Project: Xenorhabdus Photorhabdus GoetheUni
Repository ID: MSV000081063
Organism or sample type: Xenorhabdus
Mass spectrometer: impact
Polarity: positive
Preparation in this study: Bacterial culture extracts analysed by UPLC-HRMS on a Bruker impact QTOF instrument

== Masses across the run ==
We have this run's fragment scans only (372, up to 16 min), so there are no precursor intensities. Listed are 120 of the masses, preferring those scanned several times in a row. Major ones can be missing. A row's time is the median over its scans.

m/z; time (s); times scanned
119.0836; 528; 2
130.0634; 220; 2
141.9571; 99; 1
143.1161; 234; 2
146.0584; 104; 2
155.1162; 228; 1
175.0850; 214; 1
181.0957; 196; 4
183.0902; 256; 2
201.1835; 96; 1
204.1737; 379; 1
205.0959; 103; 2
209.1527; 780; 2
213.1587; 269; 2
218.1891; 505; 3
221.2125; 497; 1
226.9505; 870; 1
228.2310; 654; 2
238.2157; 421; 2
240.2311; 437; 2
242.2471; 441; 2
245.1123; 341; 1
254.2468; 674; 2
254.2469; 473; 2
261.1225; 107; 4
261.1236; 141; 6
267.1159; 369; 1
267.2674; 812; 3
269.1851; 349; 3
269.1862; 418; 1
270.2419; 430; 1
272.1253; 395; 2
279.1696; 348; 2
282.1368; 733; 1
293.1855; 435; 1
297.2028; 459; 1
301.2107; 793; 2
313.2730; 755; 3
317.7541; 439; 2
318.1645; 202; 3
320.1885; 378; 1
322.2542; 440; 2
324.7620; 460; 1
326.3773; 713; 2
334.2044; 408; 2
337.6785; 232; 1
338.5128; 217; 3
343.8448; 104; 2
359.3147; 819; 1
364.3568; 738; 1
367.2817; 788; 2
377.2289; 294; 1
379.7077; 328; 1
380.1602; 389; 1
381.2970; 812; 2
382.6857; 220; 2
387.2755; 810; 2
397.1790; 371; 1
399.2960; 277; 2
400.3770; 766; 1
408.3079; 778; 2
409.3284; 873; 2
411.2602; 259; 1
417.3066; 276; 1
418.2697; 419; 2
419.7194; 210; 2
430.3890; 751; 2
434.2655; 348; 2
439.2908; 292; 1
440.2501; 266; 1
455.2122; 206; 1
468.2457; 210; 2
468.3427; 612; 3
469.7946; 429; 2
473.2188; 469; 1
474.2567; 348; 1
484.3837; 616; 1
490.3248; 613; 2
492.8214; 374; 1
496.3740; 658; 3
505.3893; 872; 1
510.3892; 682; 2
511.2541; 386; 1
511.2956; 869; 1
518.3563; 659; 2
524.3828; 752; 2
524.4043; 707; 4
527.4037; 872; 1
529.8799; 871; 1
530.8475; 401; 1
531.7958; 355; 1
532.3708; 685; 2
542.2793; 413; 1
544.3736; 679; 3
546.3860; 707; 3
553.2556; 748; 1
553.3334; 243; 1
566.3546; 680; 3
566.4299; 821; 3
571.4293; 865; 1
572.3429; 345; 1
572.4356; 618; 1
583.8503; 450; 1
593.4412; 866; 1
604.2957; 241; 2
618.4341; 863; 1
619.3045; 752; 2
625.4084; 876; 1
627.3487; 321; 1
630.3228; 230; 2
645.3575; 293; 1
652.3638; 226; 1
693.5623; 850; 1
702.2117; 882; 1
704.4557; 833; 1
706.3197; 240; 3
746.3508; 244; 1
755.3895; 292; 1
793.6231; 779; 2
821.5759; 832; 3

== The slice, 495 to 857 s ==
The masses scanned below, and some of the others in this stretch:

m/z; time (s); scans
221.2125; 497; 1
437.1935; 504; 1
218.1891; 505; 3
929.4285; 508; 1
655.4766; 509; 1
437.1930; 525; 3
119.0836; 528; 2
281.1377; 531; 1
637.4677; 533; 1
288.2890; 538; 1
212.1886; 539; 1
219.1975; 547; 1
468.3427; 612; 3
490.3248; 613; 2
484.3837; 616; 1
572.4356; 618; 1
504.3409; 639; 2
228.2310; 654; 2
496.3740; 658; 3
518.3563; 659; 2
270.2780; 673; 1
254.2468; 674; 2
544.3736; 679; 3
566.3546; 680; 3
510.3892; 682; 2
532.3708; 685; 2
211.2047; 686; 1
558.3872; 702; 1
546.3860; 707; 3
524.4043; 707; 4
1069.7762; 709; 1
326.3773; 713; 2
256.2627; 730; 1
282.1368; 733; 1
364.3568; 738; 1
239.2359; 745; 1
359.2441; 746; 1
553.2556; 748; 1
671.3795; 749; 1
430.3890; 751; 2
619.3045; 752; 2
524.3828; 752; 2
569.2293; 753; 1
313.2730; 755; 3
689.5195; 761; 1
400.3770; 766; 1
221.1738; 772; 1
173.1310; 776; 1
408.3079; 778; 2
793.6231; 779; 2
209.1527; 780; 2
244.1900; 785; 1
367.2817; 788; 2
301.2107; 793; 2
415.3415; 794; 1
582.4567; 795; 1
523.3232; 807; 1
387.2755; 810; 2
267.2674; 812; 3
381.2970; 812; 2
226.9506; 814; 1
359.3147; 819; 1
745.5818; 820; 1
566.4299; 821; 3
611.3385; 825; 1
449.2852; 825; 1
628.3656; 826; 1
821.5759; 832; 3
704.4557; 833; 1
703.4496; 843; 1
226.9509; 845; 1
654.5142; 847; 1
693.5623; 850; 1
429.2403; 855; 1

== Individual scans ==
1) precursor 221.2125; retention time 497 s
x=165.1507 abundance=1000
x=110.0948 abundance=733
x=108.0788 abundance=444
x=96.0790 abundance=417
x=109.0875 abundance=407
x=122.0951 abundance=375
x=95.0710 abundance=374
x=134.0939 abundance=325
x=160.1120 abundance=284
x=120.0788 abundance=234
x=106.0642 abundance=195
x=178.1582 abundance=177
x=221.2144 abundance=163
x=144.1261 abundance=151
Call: Precursor loses C4H8 to 165.1507.

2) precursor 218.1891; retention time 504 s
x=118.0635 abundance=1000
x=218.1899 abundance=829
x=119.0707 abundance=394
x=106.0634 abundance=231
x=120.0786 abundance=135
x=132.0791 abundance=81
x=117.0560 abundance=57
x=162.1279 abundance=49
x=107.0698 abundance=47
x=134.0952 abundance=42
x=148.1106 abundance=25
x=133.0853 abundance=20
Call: C15H24N+; most likely C15H23N as [M+H]+. No structure assigned. Estimated probability 0.85. Class: Pyridines and derivatives.
Fragment ions:
  106.0634 C7H8N+
  118.0635 C8H8N+
  120.0786 C8H10N+
  132.0791 C9H10N+
  134.0952 C9H12N+
  162.1279 C11H16N+
  218.1899 C15H24N+ precursor
Possible structures for C15H23N [M+H]+ (probability):
  2-[(E)-dec-1-enyl]pyridine, CCCCCCCCC=Cc1ccccn1, p=0.21
  2,6-Decamethylene pyridine, c1cc2nc(c1)CCCCCCCCCC2, p=0.04
  not listed, p=0.75

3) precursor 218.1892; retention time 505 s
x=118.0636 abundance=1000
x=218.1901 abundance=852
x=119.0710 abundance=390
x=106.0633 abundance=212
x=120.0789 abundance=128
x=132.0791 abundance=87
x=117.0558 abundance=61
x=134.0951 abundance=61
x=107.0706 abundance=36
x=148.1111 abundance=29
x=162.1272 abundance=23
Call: C15H24N+; most likely C15H23N as [M+H]+. No structure assigned. Estimated probability 0.85.
Fragment ions:
  106.0633 C7H8N+
  118.0636 C8H8N+
  120.0789 C8H10N+
  132.0791 C9H10N+
  134.0951 C9H12N+
  218.1901 C15H24N+ precursor
Possible structures for C15H23N [M+H]+ (probability):
  2-[(E)-dec-1-enyl]pyridine, CCCCCCCCC=Cc1ccccn1, p=0.21
  2,6-Decamethylene pyridine, c1cc2nc(c1)CCCCCCCCCC2, p=0.04
  not listed, p=0.75

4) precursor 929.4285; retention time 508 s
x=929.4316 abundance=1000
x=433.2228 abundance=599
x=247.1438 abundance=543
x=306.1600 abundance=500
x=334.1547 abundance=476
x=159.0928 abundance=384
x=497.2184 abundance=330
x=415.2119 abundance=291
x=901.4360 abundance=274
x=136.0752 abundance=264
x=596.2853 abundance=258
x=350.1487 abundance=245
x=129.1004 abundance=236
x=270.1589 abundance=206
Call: Ion formula probably C54H57N8O7+. Estimated probability 0.52.
Fragment ions:
  129.1004 C6H13N2O+
  136.0752 C8H10NO+
  270.1589 C16H20N3O+
  901.4360 C53H57N8O6+
  929.4316 C54H57N8O7+ precursor

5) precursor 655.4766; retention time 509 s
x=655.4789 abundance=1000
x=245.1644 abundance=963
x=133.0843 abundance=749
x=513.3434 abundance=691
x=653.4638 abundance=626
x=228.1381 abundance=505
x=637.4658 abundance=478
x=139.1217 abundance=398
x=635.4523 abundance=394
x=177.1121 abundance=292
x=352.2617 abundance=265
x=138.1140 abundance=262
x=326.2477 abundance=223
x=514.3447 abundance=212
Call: Precursor loses H2O to 637.4658. Candidate ion formulas, none certain: C36H68N2O6P+, score 0.15.

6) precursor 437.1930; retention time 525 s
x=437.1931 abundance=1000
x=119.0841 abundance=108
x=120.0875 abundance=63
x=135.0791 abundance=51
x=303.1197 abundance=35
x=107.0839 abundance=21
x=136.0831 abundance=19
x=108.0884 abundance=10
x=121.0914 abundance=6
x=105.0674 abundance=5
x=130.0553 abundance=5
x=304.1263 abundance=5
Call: [M+Na]+ of C24H30O6; a weak lead is Dimethyldibenzylidene sorbitol, Cc1ccc(C2OC3COC(c4ccc(C)c(C)c4)OC3C(C(O)CO)O2)cc1C or something close to it. A better scan would help confirm this. Estimated probability 0.51.
Fragment ions:
  119.0841 C9H11+
  135.0791 C9H11O+
  437.1931 C24H30NaO6+ precursor
Possible structures for C24H30O6 [M+Na]+ (probability):
  Dimethyldibenzylidene sorbitol, Cc1ccc(C2OC3COC(c4ccc(C)c(C)c4)OC3C(C(O)CO)O2)cc1C, p=0.16
  CCc1ccc(C2OC3COC(c4ccc(CC)cc4)OC3C(C(O)CO)O2)cc1, p=0.15
  Cc1cc(C)cc(C2OC3COC(c4cc(C)cc(C)c4)OC3C(C(O)CO)O2)c1, p=0.03
  not listed, p=0.66

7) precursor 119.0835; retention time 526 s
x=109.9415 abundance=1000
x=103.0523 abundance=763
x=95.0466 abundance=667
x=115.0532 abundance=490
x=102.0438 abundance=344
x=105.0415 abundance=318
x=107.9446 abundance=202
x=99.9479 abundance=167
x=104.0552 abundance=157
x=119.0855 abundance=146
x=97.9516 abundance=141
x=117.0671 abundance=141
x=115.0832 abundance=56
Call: Ion formula probably C9H11+. A better scan would help confirm this. Some main peaks are unassigned, so the spectrum may be mixed.

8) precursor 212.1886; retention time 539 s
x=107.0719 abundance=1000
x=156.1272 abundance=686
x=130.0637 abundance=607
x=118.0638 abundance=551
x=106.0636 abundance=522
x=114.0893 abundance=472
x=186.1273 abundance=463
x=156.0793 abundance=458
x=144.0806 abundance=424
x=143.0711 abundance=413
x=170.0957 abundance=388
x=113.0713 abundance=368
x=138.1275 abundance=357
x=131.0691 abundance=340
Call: Small ions: 138.1275 C9H16N+.

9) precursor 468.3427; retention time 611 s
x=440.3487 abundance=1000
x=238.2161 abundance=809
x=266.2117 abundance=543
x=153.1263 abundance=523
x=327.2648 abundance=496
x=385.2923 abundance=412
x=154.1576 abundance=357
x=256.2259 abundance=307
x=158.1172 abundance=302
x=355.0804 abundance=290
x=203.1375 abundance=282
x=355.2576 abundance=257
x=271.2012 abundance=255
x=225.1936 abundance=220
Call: [M+H]+ of C25H45N3O5; a weak lead is Xefoampeptide D, CCCCCC1CC(=O)NC(CC(C)C)C(=O)NC(CC(C)C)C(=O)NC(C(C)C)C(=O)O1 or something close to it. Estimated probability 0.51.
Fragment ions:
  153.1263 C10H17O+
  154.1576 C10H20N+
  158.1172 C8H16NO2+
  203.1375 C9H19N2O3+
  225.1936 C13H25N2O+
  238.2161 C15H28NO+
  256.2259 C15H30NO2+
  266.2117 C16H28NO2+
  271.2012 C14H27N2O3+
  385.2923 C22H41O5+
  440.3487 C24H46N3O4+
Possible structures for C25H45N3O5 [M+H]+ (probability):
  Xefoampeptide D, CCCCC1CC(=O)NC(CC(C)C)C(=O)NC(CC(C)C)C(=O)NC(C(C)(C)C)C(=O)O1, p=0.13
  CCCCCCCC1CC(=O)NC(CC(C)C)C(=O)NC(CC(C)C)C(=O)NC(C)C(=O)O1 (in silico), p=0.09
  not listed, p=0.78

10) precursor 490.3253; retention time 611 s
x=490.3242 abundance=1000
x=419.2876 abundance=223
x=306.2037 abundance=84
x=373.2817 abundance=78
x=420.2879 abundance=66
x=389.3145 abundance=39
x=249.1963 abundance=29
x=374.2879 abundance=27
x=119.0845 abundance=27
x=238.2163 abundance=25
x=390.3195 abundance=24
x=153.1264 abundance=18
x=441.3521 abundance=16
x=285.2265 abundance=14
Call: Elutes with scan 9, and the two masses fit one molecule, C25H45N3O5, as [M+H]+ there and [M+Na]+ here. The ion is then C25H45N3NaO5+.
Fragment ions:
  119.0845 C9H11+
  153.1264 C10H17O+
  238.2163 C15H28NO+
  249.1963 C15H25N2O+
  390.3195 C21H44NO5+
  490.3242 C25H45N3NaO5+ precursor

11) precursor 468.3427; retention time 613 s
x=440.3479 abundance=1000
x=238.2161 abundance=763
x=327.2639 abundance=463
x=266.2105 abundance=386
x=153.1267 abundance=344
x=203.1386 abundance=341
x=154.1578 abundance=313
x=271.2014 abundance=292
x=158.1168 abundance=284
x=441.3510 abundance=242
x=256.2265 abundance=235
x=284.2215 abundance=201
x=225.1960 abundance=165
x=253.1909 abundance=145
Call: Ion formula C25H46N3O5+; adduct and structure open. Estimated probability 1.00.
Fragment ions:
  153.1267 C10H17O+
  154.1578 C10H20N+
  158.1168 C8H16NO2+
  203.1386 C9H19N2O3+
  225.1960 C13H25N2O+
  238.2161 C15H28NO+
  256.2265 C15H30NO2+
  266.2105 C16H28NO2+
  271.2014 C14H27N2O3+
  284.2215 C16H30NO3+
  440.3479 C24H46N3O4+

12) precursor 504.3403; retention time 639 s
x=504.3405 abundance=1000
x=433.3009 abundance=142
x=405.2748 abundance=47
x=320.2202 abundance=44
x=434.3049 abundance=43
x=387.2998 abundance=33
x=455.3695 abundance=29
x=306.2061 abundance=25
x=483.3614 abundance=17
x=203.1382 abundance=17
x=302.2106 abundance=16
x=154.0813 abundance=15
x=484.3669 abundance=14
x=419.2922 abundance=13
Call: Candidate ion formulas, none certain: C28H46N3O5+, score 0.10.

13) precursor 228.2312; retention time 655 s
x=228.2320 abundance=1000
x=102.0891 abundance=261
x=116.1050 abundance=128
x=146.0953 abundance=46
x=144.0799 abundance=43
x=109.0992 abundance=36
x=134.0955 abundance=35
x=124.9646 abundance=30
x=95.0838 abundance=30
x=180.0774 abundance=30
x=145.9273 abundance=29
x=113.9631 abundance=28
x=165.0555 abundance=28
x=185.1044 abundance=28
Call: Ion formula probably C14H30NO+. Estimated probability 0.59.
Fragment ions:
  95.0838 C7H11+
  102.0891 C5H12NO+
  109.0992 C8H13+
  116.1050 C6H14NO+
  228.2320 C14H30NO+ precursor
Possible structures for C14H29NO [M+H]+ (probability):
  NN-Dimethyllauramide, CCCCCCCCCCCC(=O)N(C)C, p=0.31
  Tetradecanamide, CCCCCCCCCCCCCC(N)=O, p=0.03
  not listed, p=0.66

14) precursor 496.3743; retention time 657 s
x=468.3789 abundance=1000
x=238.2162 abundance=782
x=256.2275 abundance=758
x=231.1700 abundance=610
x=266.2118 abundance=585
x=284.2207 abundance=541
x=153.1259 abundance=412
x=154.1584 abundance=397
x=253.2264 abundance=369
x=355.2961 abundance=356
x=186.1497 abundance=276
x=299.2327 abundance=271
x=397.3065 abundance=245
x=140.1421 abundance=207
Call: Xefoampeptide B, C27H49N3O5, [M+H]+, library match (level 2). SMILES CCCCCCCC1CC(=O)NC(CC(C)C)C(=O)NC(CC(C)C)C(=O)NC(C(C)C)C(=O)O1 No standard was run, so an isomer is possible.
Fragment ions:
  140.1421 C9H18N+
  153.1259 C10H17O+
  154.1584 C10H20N+
  238.2162 C15H28NO+
  253.2264 C15H29N2O+
  256.2275 C15H30NO2+
  266.2118 C16H28NO2+
  284.2207 C16H30NO3+
  299.2327 C16H31N2O3+
  468.3789 C26H50N3O4+

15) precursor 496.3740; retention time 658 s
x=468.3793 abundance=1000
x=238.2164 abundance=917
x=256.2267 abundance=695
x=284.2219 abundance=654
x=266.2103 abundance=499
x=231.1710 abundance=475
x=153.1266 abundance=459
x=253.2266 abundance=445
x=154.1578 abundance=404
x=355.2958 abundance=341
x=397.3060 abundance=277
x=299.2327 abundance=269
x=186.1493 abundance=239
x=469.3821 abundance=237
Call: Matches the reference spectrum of Xefoampeptide B. Formula C27H49N3O5, ion [M+H]+, structure CCCCCCCC1CC(=O)NC(CC(C)C)C(=O)NC(CC(C)C)C(=O)NC(C(C)C)C(=O)O1. Regioisomers cannot be ruled out by MS2.
Fragment ions:
  153.1266 C10H17O+
  154.1578 C10H20N+
  231.1710 C16H23O+
  238.2164 C15H28NO+
  253.2266 C15H29N2O+
  256.2267 C15H30NO2+
  266.2103 C16H28NO2+
  284.2219 C16H30NO3+
  299.2327 C16H31N2O3+
  468.3793 C26H50N3O4+

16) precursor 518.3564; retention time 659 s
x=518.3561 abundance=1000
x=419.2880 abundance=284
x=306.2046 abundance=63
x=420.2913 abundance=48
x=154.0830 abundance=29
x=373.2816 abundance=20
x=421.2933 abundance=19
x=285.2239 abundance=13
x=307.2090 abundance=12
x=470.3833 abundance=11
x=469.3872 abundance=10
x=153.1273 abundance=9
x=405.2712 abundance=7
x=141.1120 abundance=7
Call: Elutes with scan 14, and the two masses fit one molecule, C27H49N3O5, as [M+H]+ there and [M+Na]+ here. That would make the ion C27H49N3NaO5+.

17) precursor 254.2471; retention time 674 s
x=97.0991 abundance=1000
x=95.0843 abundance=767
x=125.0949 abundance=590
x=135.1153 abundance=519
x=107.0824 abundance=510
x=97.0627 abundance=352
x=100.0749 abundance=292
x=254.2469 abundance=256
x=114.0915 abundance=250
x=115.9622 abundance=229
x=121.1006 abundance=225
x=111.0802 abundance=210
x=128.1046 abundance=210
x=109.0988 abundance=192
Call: Ion formula C16H32NO+; adduct and structure open. Estimated probability 1.00.
Fragment ions:
  95.0843 C7H11+
  97.0627 C6H9O+
  97.0991 C7H13+
  100.0749 C5H10NO+
  109.0988 C8H13+
  111.0802 C7H11O+
  114.0915 C6H12NO+
  121.1006 C9H13+
  125.0949 C8H13O+
  128.1046 C7H14NO+
  135.1153 C10H15+
  254.2469 C16H32NO+ precursor

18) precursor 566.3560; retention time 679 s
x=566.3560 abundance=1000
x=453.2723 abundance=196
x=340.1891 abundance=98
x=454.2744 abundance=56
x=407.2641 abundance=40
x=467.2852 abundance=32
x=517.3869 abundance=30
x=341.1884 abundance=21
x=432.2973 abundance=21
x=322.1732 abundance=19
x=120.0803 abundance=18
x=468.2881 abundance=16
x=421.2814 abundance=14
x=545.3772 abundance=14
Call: C31H49N3NaO5+; most likely C31H49N3O5 as [M+Na]+. No structure assigned. Another ion of the same compound would help confirm this. Estimated probability 0.91.
Fragment ions:
  120.0803 C8H10N+
  340.1891 C21H26NO3+
  566.3560 C31H49N3NaO5+ precursor

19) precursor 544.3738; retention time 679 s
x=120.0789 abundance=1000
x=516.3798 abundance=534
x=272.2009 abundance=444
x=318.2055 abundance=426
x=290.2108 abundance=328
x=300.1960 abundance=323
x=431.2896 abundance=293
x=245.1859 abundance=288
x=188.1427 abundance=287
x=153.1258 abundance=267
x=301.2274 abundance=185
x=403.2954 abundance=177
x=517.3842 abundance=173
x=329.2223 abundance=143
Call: Comes out with scan 18, and the two masses fit one molecule, C31H49N3O5, as [M+Na]+ there and [M+H]+ here. So this ion is probably C31H50N3O5+.
Fragment ions:
  120.0789 C8H10N+
  153.1258 C10H17O+
  188.1427 C13H18N+
  272.2009 C18H26NO+
  290.2108 C18H28NO2+
  300.1960 C19H26NO2+
  301.2274 C19H29N2O+
  318.2055 C19H28NO3+
  329.2223 C20H29N2O2+
  516.3798 C30H50N3O4+

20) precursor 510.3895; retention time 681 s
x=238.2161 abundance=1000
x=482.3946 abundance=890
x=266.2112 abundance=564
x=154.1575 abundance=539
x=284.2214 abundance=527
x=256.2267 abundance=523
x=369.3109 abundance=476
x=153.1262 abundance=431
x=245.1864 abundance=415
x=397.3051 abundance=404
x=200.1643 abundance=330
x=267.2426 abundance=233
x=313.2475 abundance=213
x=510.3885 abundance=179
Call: C28H52N3O5+; most likely C28H51N3O5 as [M+H]+. No structure assigned. Estimated probability 1.00.
Fragment ions:
  153.1262 C10H17O+
  154.1575 C10H20N+
  200.1643 C11H22NO2+
  238.2161 C15H28NO+
  256.2267 C15H30NO2+
  266.2112 C16H28NO2+
  267.2426 C16H31N2O+
  284.2214 C16H30NO3+
  313.2475 C17H33N2O3+
  482.3946 C27H52N3O4+
  510.3885 C28H52N3O5+ precursor

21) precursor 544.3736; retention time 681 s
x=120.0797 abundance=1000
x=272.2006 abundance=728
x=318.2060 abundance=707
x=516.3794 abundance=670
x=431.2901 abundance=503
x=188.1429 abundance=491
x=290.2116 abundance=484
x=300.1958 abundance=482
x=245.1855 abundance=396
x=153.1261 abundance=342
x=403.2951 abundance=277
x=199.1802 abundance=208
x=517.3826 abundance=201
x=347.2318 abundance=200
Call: Elutes with scan 18, and together they fit one molecule, C31H49N3O5, as [M+Na]+ there and [M+H]+ here. So this ion is probably C31H50N3O5+.
Fragment ions:
  120.0797 C8H10N+
  153.1261 C10H17O+
  188.1429 C13H18N+
  199.1802 C11H23N2O+
  272.2006 C18H26NO+
  290.2116 C18H28NO2+
  300.1958 C19H26NO2+
  318.2060 C19H28NO3+
  347.2318 C20H31N2O3+
  516.3794 C30H50N3O4+

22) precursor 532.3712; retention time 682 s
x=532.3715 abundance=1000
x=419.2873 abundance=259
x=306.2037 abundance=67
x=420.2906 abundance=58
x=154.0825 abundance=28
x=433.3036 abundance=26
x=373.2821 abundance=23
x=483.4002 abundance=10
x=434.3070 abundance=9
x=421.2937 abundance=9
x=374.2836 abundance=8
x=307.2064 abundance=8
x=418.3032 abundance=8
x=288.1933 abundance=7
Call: Appears at about the same time as scan 20, and the two masses fit one molecule, C28H51N3O5, as [M+H]+ there and [M+Na]+ here. That would make the ion C28H51N3NaO5+.

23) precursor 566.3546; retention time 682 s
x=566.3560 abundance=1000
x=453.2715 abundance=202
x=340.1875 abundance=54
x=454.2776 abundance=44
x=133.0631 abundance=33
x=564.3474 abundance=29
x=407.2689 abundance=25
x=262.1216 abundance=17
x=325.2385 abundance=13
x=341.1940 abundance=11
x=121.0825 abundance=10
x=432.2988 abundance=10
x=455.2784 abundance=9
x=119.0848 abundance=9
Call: C31H49N3NaO5+; most likely C31H49N3O5 as [M+Na]+. No structure assigned. Another ion of the same compound would help confirm this. Estimated probability 0.92.
Fragment ions:
  119.0848 C9H11+
  133.0631 C9H9O+
  262.1216 C18H16NO+
  566.3560 C31H49N3NaO5+ precursor

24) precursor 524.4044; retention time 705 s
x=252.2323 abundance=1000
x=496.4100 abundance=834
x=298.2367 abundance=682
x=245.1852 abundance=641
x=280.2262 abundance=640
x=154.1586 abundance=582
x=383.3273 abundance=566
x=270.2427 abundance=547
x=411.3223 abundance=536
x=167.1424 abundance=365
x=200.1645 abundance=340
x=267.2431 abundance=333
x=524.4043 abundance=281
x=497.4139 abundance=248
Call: Level 2: Xefoampeptide E | C29H53N3O5 | [M+H]+ | CCCCCCCCC1CC(=O)NC(CC(C)C)C(=O)NC(CC(C)C)C(=O)NC(CC(C)C)C(=O)O1 No standard was run, so an isomer is possible.
Fragment ions:
  154.1586 C10H20N+
  167.1424 C11H19O+
  200.1645 C11H22NO2+
  252.2323 C16H30NO+
  267.2431 C16H31N2O+
  270.2427 C16H32NO2+
  280.2262 C17H30NO2+
  298.2367 C17H32NO3+
  496.4100 C28H54N3O4+
  524.4043 C29H54N3O5+ precursor

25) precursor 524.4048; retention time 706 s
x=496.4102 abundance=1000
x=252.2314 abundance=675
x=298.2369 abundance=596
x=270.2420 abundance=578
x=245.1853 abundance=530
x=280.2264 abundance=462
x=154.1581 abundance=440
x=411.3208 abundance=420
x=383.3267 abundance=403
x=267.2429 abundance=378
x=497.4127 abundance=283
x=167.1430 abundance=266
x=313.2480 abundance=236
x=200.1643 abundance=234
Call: C29H53N3O5, seen as [M+H]+. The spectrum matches Xefoampeptide E, CCCCCCCCC1CC(=O)NC(CC(C)C)C(=O)NC(CC(C)C)C(=O)NC(CC(C)C)C(=O)O1 (MSI level 2). No standard was run, so an isomer is possible.
Fragment ions:
  154.1581 C10H20N+
  167.1430 C11H19O+
  200.1643 C11H22NO2+
  252.2314 C16H30NO+
  267.2429 C16H31N2O+
  270.2420 C16H32NO2+
  280.2264 C17H30NO2+
  298.2369 C17H32NO3+
  313.2480 C17H33N2O3+
  496.4102 C28H54N3O4+

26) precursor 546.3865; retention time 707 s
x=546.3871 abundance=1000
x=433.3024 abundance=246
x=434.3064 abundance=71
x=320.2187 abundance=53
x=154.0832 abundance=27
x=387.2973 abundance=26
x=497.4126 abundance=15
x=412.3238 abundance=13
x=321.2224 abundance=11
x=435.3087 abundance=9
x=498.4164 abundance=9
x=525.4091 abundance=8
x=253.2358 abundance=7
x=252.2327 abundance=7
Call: Appears at about the same time as scan 24, and the two masses fit one molecule, C29H53N3O5, as [M+H]+ there and [M+Na]+ here. So this ion is probably C29H53N3NaO5+.

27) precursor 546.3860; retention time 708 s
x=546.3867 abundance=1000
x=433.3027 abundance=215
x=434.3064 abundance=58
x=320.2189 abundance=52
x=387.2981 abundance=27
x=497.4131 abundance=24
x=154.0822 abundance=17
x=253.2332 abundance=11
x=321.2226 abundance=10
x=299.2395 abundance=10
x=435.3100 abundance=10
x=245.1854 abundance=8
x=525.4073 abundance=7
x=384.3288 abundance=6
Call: Elutes with scan 24, and together they fit one molecule, C29H53N3O5, as [M+H]+ there and [M+Na]+ here. So this ion is probably C29H53N3NaO5+.
Fragment ions:
  299.2395 C18H32N2Na+
  546.3867 C29H53N3NaO5+ precursor

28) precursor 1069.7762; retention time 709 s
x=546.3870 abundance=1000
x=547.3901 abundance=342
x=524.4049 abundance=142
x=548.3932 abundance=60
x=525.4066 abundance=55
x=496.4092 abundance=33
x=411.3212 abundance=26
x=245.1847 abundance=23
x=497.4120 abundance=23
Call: Elutes with scan 24, and the two masses fit one molecule, C29H53N3O5, as [M+H]+ there and [2M+Na]+ here. The ion is then C58H106N6NaO10+.

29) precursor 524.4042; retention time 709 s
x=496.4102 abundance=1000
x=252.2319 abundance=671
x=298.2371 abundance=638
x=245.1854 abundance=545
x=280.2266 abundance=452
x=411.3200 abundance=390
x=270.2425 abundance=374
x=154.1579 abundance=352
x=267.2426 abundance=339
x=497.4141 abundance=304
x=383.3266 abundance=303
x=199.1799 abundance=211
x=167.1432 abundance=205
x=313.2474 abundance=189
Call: Neutral formula C29H53N3O5 ([M+H]+); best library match Xefoampeptide E, SMILES CCCCCCCCC1CC(=O)NC(CC(C)C)C(=O)NC(CC(C)C)C(=O)NC(CC(C)C)C(=O)O1. Regioisomers cannot be ruled out by MS2.
Fragment ions:
  154.1579 C10H20N+
  167.1432 C11H19O+
  199.1799 C11H23N2O+
  252.2319 C16H30NO+
  267.2426 C16H31N2O+
  270.2425 C16H32NO2+
  280.2266 C17H30NO2+
  298.2371 C17H32NO3+
  313.2474 C17H33N2O3+
  496.4102 C28H54N3O4+

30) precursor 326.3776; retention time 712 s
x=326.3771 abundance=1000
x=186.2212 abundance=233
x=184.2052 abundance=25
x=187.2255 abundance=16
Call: Didecyl-dimethylammonium, CCCCCCCCCC[N+](C)(C)CCCCCCCCCC or a close isomer (C22H48N, [M]+). Estimated probability 0.96.
Fragment ions:
  184.2052 C12H26N+
  186.2212 C12H28N+
  326.3771 C22H48N+ precursor

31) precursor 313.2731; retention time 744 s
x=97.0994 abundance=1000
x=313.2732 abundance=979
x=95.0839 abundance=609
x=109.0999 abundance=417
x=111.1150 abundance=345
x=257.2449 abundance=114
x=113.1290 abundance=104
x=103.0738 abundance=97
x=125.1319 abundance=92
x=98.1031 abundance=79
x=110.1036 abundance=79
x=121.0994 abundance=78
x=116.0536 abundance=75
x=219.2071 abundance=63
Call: Ion formula C19H37O3+; adduct and structure open. Estimated probability 1.00.
Fragment ions:
  95.0839 C7H11+
  97.0994 C7H13+
  103.0738 C5H11O2+
  109.0999 C8H13+
  111.1150 C8H15+
  121.0994 C9H13+
  125.1319 C9H17+
  219.2071 C16H27+
  257.2449 C16H33O2+
  313.2732 C19H37O3+ precursor

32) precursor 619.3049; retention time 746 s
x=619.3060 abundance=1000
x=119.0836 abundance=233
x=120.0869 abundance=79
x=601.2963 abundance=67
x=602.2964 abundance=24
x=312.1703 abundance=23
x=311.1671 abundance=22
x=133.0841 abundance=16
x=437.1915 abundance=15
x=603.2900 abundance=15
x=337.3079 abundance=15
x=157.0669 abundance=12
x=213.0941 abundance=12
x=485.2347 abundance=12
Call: Precursor loses H2O to 601.2963. Candidate ion formulas, none certain: C35H41F2N4O4+, score 0.89. The first would be C35H40F2N4O4 as [M+H]+. If C35H41F2N4O4+: assigned product ions: 601.2963 C35H39F2N4O3+, 157.0669 C5H11F2O3+, 119.0836 C9H11+.

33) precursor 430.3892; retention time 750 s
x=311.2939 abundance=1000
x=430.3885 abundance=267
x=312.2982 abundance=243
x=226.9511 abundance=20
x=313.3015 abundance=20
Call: [M]+ of C25H52NO4; a weak lead is bis(2-hydroxyethyl)-methyl-(2-octadecanoyloxyethyl)azanium, CCCCCCCCCCCCCCCCCC(=O)OCC[N+](C)(CCO)CCO or something close to it. Estimated probability 0.62.
Fragment ions:
  311.2939 C20H39O2+
  430.3885 C25H52NO4+ precursor

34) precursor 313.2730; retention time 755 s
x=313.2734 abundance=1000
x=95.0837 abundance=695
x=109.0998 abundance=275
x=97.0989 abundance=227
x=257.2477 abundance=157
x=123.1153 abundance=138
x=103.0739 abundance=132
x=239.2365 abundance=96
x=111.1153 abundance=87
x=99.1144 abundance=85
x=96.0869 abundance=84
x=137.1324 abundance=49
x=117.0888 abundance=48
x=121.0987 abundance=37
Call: Probably MG 16:0, C19H38O4, as [M+H-H2O]+. Estimated probability 0.73.
Fragment ions:
  95.0837 C7H11+
  97.0989 C7H13+
  99.1144 C7H15+
  103.0739 C5H11O2+
  109.0998 C8H13+
  111.1153 C8H15+
  117.0888 C6H13O2+
  121.0987 C9H13+
  123.1153 C9H15+
  137.1324 C10H17+
  239.2365 C16H31O+
  257.2477 C16H33O2+
  313.2734 C19H37O3+ precursor

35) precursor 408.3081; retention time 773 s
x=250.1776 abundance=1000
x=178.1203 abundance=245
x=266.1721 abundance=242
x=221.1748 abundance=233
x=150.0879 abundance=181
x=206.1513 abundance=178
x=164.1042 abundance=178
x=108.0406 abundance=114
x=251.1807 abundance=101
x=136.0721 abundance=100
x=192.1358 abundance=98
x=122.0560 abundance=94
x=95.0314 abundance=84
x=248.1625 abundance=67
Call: Candidate ion formulas, none certain: C24H42NO4+, score 0.83. If C24H42NO4+: fragments: 266.1721 C15H24NO3+, 250.1776 C15H24NO2+, 248.1625 C15H22NO2+, 206.1513 C13H20NO+, 192.1358 C12H18NO+, 178.1203 C11H16NO+, 164.1042 C10H14NO+, 95.0314 C2H7O4+.

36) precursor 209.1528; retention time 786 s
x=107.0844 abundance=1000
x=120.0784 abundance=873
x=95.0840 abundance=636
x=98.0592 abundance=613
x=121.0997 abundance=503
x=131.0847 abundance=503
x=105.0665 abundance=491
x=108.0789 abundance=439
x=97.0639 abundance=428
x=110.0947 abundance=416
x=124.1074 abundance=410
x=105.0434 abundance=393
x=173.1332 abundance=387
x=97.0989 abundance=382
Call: Ion formula C13H21O2+; adduct and structure open. Some main peaks are unassigned, so the spectrum may be mixed.

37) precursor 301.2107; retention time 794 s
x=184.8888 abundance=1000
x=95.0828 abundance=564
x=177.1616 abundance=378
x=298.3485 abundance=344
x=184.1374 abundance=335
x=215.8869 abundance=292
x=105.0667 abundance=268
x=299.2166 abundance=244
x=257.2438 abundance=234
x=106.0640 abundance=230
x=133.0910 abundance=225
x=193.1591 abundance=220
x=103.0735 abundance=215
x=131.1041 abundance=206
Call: Unknown.

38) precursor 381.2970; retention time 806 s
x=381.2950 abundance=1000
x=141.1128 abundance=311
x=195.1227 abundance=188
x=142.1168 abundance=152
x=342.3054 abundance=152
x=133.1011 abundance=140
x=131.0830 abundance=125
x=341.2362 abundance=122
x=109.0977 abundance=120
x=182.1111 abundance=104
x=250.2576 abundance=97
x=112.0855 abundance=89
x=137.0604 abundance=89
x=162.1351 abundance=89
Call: Ion formula C21H42NaO4+; adduct and structure open. A better scan would help confirm this.

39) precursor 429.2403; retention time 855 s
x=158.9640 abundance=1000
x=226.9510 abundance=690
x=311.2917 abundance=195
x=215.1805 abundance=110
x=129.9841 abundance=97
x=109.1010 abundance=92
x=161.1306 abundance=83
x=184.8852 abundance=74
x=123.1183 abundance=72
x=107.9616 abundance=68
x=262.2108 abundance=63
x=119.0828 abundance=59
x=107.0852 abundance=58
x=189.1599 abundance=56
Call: Small ions: 109.1010 C8H13+, 107.0852 C8H11+.

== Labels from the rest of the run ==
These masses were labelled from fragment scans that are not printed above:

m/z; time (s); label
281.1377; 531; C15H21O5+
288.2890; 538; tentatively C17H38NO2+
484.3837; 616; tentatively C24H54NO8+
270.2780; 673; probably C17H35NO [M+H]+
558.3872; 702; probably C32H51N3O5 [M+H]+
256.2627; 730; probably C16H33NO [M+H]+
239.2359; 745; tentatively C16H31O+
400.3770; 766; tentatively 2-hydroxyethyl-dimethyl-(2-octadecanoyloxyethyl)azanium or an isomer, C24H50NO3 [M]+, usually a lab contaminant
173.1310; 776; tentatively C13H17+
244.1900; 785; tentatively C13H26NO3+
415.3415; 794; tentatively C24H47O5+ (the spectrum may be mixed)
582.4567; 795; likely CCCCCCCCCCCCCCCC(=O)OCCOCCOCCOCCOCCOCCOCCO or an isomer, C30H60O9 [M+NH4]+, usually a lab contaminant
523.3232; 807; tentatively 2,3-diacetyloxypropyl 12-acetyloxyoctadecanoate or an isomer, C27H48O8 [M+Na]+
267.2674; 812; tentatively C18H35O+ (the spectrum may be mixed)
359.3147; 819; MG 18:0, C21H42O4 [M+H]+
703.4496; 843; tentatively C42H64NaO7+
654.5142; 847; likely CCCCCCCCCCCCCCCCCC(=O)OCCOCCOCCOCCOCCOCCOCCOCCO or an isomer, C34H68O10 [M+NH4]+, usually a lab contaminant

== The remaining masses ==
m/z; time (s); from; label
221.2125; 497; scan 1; unknown
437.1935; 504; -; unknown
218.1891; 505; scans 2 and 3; probably C15H23N [M+H]+
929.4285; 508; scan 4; tentatively C54H57N8O7+
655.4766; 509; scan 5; unknown
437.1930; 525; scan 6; tentatively Dimethyldibenzylidene sorbitol or an isomer, C24H30O6 [M+Na]+
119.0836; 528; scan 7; tentatively C9H11+ (the spectrum may be mixed)
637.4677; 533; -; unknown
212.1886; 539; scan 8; unknown
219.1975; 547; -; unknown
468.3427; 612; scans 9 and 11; tentatively Xefoampeptide D or an isomer, C25H45N3O5 [M+H]+
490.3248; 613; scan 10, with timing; probably [M+Na]+ of the molecule that gives 468.3427 (tentatively Xefoampeptide D or an isomer)
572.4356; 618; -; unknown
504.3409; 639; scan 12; unknown
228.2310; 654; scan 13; tentatively C14H30NO+
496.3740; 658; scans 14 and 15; putatively Xefoampeptide B or an isomer, C27H49N3O5 [M+H]+
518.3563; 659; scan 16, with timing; probably [M+Na]+ of the molecule that gives 496.3740 (putatively Xefoampeptide B or an isomer)
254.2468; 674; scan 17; C16H32NO+
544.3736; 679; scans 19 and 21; probably C31H49N3O5 [M+H]+
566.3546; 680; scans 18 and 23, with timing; probably [M+Na]+ of the molecule that gives 544.3736 (C31H49N3O5)
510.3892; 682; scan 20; probably C28H51N3O5 [M+H]+
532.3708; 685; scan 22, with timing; probably [M+Na]+ of the molecule that gives 510.3892 (C28H51N3O5)
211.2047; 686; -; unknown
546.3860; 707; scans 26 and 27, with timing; probably [M+Na]+ of the molecule that gives 524.4043 (putatively Xefoampeptide E or an isomer)
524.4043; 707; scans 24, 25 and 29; putatively Xefoampeptide E or an isomer, C29H53N3O5 [M+H]+
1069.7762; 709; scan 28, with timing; probably [2M+Na]+ of the molecule that gives 524.4043 (putatively Xefoampeptide E or an isomer)
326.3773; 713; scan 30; Didecyl-dimethylammonium or an isomer, C22H48N [M]+, usually a lab contaminant
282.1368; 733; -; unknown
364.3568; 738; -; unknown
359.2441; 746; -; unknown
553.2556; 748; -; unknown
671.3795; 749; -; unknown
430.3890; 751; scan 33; tentatively bis(2-hydroxyethyl)-methyl-(2-octadecanoyloxyethyl)azanium or an isomer, C25H52NO4 [M]+, usually a lab contaminant
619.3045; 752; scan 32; unknown
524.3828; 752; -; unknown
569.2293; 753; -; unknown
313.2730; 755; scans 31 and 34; likely MG 16:0, C19H38O4 [M+H-H2O]+
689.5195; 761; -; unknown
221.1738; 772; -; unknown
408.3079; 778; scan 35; unknown
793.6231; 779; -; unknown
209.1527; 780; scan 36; probably C13H21O2+ (the spectrum may be mixed)
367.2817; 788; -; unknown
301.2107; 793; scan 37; unknown
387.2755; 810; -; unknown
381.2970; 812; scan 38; probably C21H42NaO4+
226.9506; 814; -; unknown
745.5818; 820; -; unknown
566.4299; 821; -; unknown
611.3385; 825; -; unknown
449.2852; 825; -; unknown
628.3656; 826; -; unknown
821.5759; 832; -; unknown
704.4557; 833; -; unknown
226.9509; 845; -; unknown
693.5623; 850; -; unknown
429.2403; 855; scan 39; unknown

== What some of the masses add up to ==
- At 612 s, 2 masses probably come from one molecule, tentatively Xefoampeptide D or an isomer (C25H45N3O5): 468.3427 [M+H]+ and 490.3248 [M+Na]+.
- At 658 s, 2 masses probably come from one molecule, putatively Xefoampeptide B or an isomer (C27H49N3O5): 496.3740 [M+H]+ and 518.3563 [M+Na]+.
- At 679 s, 2 masses probably come from one molecule, C31H49N3O5: 544.3736 [M+H]+ and 566.3546 [M+Na]+.
- At 682 s, 2 masses probably come from one molecule, C28H51N3O5: 510.3892 [M+H]+ and 532.3708 [M+Na]+.
- At 707 s, 3 masses probably come from one molecule, putatively Xefoampeptide E or an isomer (C29H53N3O5): 524.4043 [M+H]+, 546.3860 [M+Na]+ and 1069.7762 [2M+Na]+.